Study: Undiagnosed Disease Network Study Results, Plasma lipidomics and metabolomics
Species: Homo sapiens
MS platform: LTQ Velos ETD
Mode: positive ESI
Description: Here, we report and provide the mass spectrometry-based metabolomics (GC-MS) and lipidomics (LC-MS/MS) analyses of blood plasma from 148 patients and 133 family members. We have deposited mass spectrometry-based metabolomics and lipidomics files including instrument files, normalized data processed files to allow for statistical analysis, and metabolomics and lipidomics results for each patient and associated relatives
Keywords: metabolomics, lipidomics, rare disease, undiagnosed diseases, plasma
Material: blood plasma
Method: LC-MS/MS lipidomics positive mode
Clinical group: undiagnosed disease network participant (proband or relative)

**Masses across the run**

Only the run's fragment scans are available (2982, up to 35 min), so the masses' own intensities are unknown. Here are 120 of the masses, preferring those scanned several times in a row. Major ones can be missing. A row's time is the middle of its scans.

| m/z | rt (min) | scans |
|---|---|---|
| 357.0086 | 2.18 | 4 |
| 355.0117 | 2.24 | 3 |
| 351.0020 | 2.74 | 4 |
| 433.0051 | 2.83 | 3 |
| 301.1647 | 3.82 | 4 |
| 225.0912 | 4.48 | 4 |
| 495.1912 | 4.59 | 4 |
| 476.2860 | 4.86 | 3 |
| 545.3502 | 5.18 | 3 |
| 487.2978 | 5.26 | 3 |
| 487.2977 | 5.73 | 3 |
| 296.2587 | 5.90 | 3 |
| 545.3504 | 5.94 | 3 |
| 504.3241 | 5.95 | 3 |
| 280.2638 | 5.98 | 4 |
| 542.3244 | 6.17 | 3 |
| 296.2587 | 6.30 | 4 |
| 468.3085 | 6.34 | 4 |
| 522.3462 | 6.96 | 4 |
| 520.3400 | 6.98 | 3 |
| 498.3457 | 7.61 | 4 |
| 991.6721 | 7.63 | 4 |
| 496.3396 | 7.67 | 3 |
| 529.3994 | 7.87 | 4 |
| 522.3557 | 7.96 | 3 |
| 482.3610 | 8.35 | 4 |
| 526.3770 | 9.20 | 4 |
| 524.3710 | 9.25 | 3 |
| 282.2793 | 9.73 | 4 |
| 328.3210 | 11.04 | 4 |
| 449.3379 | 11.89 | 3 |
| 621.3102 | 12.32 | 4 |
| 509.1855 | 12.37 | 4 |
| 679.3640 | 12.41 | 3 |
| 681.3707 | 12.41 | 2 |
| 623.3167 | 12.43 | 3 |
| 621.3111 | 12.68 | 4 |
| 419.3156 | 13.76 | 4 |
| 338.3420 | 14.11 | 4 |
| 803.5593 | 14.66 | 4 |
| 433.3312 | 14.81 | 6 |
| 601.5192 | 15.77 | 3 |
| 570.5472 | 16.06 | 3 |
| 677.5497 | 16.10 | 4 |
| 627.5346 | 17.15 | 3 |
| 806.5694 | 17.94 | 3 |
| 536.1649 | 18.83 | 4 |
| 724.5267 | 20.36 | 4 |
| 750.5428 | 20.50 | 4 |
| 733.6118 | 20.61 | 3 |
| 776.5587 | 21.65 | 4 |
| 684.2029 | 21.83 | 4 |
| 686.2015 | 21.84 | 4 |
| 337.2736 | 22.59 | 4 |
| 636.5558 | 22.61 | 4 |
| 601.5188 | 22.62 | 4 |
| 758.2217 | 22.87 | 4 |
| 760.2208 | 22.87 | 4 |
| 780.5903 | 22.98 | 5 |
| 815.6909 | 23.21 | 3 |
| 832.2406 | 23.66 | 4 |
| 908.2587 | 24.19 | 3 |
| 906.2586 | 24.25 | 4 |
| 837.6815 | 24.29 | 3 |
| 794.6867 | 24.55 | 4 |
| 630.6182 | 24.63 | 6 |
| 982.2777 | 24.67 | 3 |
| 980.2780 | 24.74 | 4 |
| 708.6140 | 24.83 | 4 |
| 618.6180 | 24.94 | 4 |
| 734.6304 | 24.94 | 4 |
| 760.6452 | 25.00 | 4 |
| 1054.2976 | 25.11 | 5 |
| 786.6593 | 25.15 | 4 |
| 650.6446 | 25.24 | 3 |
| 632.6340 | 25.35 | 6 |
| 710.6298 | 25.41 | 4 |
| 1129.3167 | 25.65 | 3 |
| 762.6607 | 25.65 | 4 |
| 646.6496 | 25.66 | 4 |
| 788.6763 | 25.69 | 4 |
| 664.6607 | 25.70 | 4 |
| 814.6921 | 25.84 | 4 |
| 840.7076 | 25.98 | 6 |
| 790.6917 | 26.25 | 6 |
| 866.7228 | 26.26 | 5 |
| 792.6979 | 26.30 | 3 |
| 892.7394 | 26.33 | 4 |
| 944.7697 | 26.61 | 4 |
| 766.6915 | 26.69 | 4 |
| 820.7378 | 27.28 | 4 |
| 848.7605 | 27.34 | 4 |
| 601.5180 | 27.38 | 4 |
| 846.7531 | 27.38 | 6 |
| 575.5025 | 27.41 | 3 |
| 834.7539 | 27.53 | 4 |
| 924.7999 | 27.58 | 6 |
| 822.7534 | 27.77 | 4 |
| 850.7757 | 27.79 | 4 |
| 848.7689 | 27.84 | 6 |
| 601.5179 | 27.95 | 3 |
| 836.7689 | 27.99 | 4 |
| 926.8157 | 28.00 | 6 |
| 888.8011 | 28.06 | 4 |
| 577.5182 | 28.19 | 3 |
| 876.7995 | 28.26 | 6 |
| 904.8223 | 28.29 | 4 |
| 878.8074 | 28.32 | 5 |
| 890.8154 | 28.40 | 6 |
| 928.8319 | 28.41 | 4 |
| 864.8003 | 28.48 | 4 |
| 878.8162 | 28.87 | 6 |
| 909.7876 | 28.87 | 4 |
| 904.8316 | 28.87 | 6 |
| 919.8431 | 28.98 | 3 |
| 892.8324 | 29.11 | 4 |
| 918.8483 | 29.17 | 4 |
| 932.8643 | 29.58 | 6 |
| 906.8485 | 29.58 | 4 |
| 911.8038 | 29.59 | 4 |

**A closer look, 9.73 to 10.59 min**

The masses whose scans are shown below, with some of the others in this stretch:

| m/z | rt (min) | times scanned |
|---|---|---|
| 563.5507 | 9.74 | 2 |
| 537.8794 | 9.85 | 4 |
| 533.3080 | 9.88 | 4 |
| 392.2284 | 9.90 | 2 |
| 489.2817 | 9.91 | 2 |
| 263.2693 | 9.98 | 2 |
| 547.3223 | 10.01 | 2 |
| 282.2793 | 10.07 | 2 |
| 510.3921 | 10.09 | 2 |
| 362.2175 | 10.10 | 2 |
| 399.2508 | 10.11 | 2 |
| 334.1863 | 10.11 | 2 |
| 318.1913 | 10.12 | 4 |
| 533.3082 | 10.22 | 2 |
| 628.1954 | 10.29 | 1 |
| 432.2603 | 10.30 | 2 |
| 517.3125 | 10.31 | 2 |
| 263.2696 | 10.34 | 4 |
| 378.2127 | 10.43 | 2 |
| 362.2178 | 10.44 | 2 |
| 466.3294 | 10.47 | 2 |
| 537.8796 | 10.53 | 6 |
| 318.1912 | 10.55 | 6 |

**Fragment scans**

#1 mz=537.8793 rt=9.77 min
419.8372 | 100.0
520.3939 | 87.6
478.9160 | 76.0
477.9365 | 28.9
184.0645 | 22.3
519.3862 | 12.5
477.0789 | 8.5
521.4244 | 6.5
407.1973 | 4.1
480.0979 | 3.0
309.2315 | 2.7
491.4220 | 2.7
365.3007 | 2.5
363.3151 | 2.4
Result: Reads as inorganic or metal-containing ion. This scan alone may not settle the call. Estimated probability 0.78.

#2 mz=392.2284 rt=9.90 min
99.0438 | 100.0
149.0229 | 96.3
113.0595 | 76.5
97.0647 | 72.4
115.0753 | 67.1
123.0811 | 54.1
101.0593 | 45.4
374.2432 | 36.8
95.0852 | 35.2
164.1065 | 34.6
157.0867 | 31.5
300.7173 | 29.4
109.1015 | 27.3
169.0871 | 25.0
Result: Low-mass fragments fit 157.0867 C8H13O3+, 123.0811 C8H11O+, 109.1015 C8H13+, 95.0852 C7H11+.

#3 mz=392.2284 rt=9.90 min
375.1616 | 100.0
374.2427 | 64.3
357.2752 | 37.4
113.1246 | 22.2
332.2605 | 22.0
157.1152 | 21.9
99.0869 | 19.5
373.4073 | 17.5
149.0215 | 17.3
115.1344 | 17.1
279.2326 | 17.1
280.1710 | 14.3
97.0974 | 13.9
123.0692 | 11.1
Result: No annotation.

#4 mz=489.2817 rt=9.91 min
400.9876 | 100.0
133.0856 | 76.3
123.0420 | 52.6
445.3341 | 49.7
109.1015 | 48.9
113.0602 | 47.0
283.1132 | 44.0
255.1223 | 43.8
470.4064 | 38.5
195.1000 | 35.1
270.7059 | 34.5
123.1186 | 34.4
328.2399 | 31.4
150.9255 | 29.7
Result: Best ion formula, uncertain: C26H42NaO7+. This scan alone may not settle the call.

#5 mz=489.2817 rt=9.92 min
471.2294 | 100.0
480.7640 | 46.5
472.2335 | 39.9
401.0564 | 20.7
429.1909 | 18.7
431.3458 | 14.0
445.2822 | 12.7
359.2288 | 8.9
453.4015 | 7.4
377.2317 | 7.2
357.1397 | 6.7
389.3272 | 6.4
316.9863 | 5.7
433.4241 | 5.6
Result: Best ion formula, uncertain: C26H42NaO7+. This scan alone may not settle the call.

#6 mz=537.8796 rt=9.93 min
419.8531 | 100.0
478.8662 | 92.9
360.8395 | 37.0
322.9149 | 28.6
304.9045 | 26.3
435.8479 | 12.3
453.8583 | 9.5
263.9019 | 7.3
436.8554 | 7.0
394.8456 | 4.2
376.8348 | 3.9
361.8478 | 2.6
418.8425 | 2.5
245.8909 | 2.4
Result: Reads as inorganic or metal-containing ion. Estimated probability 0.80.

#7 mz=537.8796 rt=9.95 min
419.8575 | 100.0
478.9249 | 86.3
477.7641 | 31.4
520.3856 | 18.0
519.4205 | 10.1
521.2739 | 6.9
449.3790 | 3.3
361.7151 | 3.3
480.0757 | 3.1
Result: Reads as inorganic or metal-containing ion. Estimated probability 0.80.

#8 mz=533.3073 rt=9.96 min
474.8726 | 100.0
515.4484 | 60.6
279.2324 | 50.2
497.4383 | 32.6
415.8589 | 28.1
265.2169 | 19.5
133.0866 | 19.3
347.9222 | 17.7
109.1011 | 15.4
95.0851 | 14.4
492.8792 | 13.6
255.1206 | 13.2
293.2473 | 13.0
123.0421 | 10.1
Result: Best ion formula, uncertain: C28H46NaO8+. This scan alone may not settle the call.

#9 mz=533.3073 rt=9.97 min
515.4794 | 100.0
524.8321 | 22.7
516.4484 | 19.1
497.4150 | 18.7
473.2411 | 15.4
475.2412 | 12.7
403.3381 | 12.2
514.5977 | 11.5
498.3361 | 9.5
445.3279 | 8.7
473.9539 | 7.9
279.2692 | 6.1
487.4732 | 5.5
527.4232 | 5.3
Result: Best ion formula, uncertain: C28H46NaO8+. This scan alone may not settle the call.

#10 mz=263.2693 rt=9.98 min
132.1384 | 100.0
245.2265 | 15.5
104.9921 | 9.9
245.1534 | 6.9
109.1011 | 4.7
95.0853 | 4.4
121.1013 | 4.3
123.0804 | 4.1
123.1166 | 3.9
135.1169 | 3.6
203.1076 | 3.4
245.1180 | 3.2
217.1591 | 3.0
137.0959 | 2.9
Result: Best ion formula, uncertain: C14H35N2O2+. Estimated probability 0.74.
Fragment ions:
  m/z 132.1384 C7H18NO+
  m/z 121.1013 C9H13+
  m/z 109.1011 C8H13+
  m/z 95.0853 C7H11+

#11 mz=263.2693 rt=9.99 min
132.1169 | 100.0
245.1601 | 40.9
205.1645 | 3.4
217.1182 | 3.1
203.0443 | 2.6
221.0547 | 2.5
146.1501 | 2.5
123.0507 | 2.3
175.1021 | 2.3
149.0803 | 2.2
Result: Best ion formula, uncertain: C14H35N2O2+. This scan alone may not settle the call. Some main peaks are unassigned, so the spectrum may be mixed.

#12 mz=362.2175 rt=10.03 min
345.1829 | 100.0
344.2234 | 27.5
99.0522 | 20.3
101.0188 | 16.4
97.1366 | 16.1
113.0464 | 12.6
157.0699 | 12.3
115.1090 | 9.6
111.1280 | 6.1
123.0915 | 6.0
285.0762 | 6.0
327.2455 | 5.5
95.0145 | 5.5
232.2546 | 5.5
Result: Ion formula C17H32NO7+; adduct and structure open. This scan alone may not settle the call.

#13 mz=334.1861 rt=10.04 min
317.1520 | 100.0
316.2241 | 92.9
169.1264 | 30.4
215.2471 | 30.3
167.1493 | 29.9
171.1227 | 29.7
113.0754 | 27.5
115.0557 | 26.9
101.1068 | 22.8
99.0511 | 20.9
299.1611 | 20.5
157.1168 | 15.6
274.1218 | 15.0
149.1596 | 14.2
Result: Ion formula C15H28NO7+; adduct and structure open. This scan alone may not settle the call.

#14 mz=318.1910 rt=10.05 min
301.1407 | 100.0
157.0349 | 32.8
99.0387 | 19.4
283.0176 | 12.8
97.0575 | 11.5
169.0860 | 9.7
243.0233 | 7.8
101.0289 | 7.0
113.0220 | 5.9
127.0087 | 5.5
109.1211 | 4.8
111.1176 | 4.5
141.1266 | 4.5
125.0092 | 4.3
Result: Ion formula C15H28NO6+; adduct and structure open. This scan alone may not settle the call. Some main peaks are unassigned, so the spectrum may be mixed.

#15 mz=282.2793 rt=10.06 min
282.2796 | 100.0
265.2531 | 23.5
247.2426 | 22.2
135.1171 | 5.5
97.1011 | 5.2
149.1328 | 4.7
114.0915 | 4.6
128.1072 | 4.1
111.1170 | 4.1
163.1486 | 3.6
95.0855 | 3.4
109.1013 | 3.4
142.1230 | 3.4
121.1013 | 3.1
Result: A weak lead: FA 18:1 amide, C18H35NO, [M+H]+. Estimated probability 0.61.
Fragment ions:
  m/z 282.2796 C18H36NO+ (precursor)
  m/z 265.2531 C18H33O+
  m/z 247.2426 C18H31+
  m/z 149.1328 C11H17+
  m/z 142.1230 C8H16NO+
  m/z 135.1171 C10H15+
  m/z 128.1072 C7H14NO+
  m/z 121.1013 C9H13+
  m/z 114.0915 C6H12NO+
  m/z 111.1170 C8H15+
  m/z 109.1013 C8H13+
  m/z 97.1011 C7H13+
  m/z 95.0855 C7H11+

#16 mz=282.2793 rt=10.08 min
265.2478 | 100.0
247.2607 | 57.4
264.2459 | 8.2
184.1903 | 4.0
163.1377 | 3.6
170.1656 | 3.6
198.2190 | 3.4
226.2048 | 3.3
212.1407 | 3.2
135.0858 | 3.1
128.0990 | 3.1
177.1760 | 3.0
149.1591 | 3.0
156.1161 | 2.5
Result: Best ion formula, uncertain: C18H36NO+. Some main peaks are unassigned, so the spectrum may be mixed.

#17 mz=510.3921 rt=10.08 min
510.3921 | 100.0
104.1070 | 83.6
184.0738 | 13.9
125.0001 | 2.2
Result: Probably LPC O-18:0, C26H56NO6P, as [M+H]+. Estimated probability 0.75.
Fragment ions:
  m/z 510.3921 C26H57NO6P+ (precursor)
  m/z 184.0738 C5H15NO4P+
  m/z 104.1070 C5H14NO+

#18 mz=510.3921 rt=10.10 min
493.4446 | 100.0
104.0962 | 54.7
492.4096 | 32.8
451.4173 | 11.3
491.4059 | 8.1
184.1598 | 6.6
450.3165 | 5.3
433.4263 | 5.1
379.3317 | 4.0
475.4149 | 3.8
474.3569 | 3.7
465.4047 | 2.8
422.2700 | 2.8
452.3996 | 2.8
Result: Best ion formula, uncertain: C26H57NO6P+.

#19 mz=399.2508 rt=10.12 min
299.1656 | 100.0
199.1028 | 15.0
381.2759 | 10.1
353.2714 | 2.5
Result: Ion formula C18H40O7P+; adduct and structure open. This scan alone may not settle the call. Some main peaks are unassigned, so the spectrum may be mixed.

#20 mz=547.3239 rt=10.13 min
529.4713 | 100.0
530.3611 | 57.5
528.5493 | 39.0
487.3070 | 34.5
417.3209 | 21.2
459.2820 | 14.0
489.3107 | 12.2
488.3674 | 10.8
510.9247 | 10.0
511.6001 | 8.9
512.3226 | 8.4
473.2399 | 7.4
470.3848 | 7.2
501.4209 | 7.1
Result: Best ion formula, uncertain: C29H48NaO8+.

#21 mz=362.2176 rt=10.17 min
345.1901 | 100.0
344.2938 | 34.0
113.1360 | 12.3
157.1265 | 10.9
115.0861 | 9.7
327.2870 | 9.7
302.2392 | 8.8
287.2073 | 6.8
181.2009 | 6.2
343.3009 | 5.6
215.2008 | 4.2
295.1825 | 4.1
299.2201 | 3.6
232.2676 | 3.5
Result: Likely formula C17H28O7 ([M+NH4]+, ion C17H32NO7+). This scan alone may not settle the call. Estimated probability 0.75.
Fragment ions:
  m/z 345.1901 C17H29O7+
  m/z 215.2008 C13H27O2+

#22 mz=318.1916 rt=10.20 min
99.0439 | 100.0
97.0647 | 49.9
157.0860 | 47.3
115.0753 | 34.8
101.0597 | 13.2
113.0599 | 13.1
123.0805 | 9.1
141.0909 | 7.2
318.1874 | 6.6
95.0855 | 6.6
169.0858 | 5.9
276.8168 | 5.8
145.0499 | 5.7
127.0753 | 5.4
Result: Likely formula C15H24O6 ([M+NH4]+, ion C15H28NO6+). Estimated probability 0.87.
Fragment ions:
  m/z 169.0858 C9H13O3+
  m/z 157.0860 C8H13O3+
  m/z 145.0499 C6H9O4+
  m/z 141.0909 C8H13O2+
  m/z 127.0753 C7H11O2+
  m/z 123.0805 C8H11O+
  m/z 115.0753 C6H11O2+
  m/z 113.0599 C6H9O2+
  m/z 101.0597 C5H9O2+
  m/z 99.0439 C5H7O2+
  m/z 97.0647 C6H9O+
  m/z 95.0855 C7H11+
Ranked candidates for C15H24O6 [M+NH4]+:
  11% CC=COC1C(C2COC(C)(C)O2)OC2OC(C)(C)OC21
  89% other

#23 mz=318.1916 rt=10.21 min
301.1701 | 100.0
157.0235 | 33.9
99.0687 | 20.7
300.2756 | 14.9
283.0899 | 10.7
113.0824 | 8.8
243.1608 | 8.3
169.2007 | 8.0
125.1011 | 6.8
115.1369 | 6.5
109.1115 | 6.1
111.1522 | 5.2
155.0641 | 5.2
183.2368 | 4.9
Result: Best ion formula, uncertain: C15H28NO6+. This scan alone may not settle the call. Some main peaks are unassigned, so the spectrum may be mixed.

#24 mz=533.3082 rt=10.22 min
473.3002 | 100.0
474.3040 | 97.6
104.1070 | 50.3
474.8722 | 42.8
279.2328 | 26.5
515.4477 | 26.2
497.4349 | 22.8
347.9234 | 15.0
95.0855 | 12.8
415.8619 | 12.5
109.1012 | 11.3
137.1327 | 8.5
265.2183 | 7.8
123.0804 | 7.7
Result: Best ion formula, uncertain: C28H46NaO8+. This scan alone may not settle the call. Some main peaks are unassigned, so the spectrum may be mixed.

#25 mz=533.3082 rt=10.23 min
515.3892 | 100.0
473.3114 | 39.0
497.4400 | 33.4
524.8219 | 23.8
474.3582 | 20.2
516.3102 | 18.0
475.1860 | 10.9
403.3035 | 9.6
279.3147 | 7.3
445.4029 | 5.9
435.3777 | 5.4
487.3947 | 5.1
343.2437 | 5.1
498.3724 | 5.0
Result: Best ion formula, uncertain: C28H46NaO8+. This scan alone may not settle the call.

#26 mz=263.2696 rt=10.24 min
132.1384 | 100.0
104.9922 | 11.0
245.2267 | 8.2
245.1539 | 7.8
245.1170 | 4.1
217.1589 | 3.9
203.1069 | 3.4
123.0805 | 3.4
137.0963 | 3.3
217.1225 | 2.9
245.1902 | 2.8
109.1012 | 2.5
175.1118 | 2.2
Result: Best ion formula, uncertain: C14H35N2O2+. Estimated probability 0.74.
Fragment ions:
  m/z 132.1384 C7H18NO+

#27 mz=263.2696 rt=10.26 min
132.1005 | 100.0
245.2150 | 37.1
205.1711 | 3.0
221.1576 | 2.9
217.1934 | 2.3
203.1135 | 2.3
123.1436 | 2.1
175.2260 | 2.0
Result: Best ion formula, uncertain: C14H35N2O2+. This scan alone may not settle the call.

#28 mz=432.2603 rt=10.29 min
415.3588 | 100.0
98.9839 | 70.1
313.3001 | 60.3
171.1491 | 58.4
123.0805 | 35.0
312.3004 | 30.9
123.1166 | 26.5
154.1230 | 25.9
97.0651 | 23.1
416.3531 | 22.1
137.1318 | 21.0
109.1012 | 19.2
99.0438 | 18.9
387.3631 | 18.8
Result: Low-mass fragments fit 154.1230 C9H16NO+, 137.1318 C10H17+, 123.1166 C9H15+, 123.0805 C8H11O+, 109.1012 C8H13+, 97.0651 C6H9O+.

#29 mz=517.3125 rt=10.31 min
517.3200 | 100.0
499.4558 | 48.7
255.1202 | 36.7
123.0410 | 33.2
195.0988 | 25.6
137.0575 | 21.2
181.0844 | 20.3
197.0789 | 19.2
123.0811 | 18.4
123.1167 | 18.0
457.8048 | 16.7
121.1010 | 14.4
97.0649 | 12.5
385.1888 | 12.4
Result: Low-mass fragments fit 123.1167 C9H15+, 123.0811 C8H11O+, 121.1010 C9H13+, 97.0649 C6H9O+.

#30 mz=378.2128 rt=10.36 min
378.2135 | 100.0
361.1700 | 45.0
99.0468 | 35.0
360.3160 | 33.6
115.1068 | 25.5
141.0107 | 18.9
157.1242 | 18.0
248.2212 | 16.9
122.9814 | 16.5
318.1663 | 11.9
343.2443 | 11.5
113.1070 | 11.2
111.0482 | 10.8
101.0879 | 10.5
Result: Low-mass fragments fit 113.1070 C6H13N2+.

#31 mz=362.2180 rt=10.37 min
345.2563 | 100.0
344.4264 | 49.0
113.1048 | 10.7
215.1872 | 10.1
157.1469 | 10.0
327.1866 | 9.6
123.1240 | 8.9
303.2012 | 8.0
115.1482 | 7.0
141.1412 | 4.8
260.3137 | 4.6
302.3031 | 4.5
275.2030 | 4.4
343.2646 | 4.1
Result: Best ion formula, uncertain: C17H32NO7+. This scan alone may not settle the call.

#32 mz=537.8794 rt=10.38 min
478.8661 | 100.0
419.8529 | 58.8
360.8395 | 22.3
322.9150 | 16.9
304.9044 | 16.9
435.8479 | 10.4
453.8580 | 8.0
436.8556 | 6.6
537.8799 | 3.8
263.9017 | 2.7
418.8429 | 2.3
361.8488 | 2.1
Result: Reads as inorganic or metal-containing ion. Estimated probability 0.80.

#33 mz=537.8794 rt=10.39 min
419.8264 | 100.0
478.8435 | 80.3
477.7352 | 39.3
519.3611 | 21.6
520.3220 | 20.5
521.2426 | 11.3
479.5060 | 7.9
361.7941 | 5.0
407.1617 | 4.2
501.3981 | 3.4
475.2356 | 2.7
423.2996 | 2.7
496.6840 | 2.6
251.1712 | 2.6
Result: Reads as inorganic or metal-containing ion. This scan alone may not settle the call. Estimated probability 0.78.

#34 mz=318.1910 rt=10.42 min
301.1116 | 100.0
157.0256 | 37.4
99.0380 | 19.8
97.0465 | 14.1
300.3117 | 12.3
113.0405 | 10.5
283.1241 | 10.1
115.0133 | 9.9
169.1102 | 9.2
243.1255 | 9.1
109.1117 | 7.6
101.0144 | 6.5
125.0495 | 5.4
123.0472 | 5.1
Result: Ion formula C15H28NO6+; adduct and structure open. This scan alone may not settle the call. Some main peaks are unassigned, so the spectrum may be mixed.

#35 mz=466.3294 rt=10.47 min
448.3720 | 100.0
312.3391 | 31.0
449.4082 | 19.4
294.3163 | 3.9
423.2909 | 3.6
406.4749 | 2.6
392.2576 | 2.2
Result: Ion formula C23H49NO6P+; adduct and structure open. This scan alone may not settle the call. Some main peaks are unassigned, so the spectrum may be mixed.

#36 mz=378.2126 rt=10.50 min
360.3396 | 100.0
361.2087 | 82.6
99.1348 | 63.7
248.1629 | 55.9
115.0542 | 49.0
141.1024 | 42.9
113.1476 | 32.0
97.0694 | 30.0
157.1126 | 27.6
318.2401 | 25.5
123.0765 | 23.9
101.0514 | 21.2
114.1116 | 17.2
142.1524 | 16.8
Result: Low-mass fragments fit 141.1024 C7H13N2O+, 115.0542 C9H7+.

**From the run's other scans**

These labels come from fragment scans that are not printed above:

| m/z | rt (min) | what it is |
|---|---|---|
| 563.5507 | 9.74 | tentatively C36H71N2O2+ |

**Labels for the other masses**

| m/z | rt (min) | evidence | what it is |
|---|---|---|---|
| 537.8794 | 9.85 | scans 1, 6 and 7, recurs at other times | probably an inorganic or metal-containing ion (perhaps background, or a peak's tail) |
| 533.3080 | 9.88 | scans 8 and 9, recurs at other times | tentatively C28H46NaO8+ (perhaps background, or a peak's tail) |
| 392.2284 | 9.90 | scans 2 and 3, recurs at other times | unknown (perhaps background, or a peak's tail) |
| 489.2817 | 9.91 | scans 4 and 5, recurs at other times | tentatively C26H42NaO7+ (perhaps background, or a peak's tail) |
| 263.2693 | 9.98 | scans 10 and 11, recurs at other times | tentatively C14H35N2O2+ (perhaps background, or a peak's tail) |
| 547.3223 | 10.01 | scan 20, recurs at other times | tentatively C29H48NaO8+ (perhaps background, or a peak's tail) |
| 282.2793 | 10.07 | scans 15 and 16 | tentatively FA 18:1 amide, C18H35NO [M+H]+, usually a lab contaminant |
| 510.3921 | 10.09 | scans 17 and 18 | likely LPC O-18:0, C26H56NO6P [M+H]+ |
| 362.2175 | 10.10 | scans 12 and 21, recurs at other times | probably C17H28O7 [M+NH4]+ (perhaps background, or a peak's tail) |
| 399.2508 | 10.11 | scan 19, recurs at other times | probably C18H40O7P+ (the spectrum may be mixed) (perhaps background, or a peak's tail) |
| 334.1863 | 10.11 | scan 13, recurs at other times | probably C15H28NO7+ (perhaps background, or a peak's tail) |
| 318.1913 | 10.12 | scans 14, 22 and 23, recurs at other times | probably C15H24O6 [M+NH4]+ (perhaps background, or a peak's tail) |
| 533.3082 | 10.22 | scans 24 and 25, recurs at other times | tentatively C28H46NaO8+ (the spectrum may be mixed) (perhaps background, or a peak's tail) |
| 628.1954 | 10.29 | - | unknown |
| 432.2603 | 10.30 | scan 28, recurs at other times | unknown (perhaps background, or a peak's tail) |
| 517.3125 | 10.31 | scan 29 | unknown |
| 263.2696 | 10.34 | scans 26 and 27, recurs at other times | tentatively C14H35N2O2+ (perhaps background, or a peak's tail) |
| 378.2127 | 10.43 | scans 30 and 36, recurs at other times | unknown (perhaps background, or a peak's tail) |
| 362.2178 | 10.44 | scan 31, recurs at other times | tentatively C17H32NO7+ (perhaps background, or a peak's tail) |
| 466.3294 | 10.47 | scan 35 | probably C23H49NO6P+ (the spectrum may be mixed) |
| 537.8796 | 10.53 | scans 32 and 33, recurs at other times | probably an inorganic or metal-containing ion (perhaps background, or a peak's tail) |
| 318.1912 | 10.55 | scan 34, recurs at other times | probably C15H28NO6+ (the spectrum may be mixed) (perhaps background, or a peak's tail) |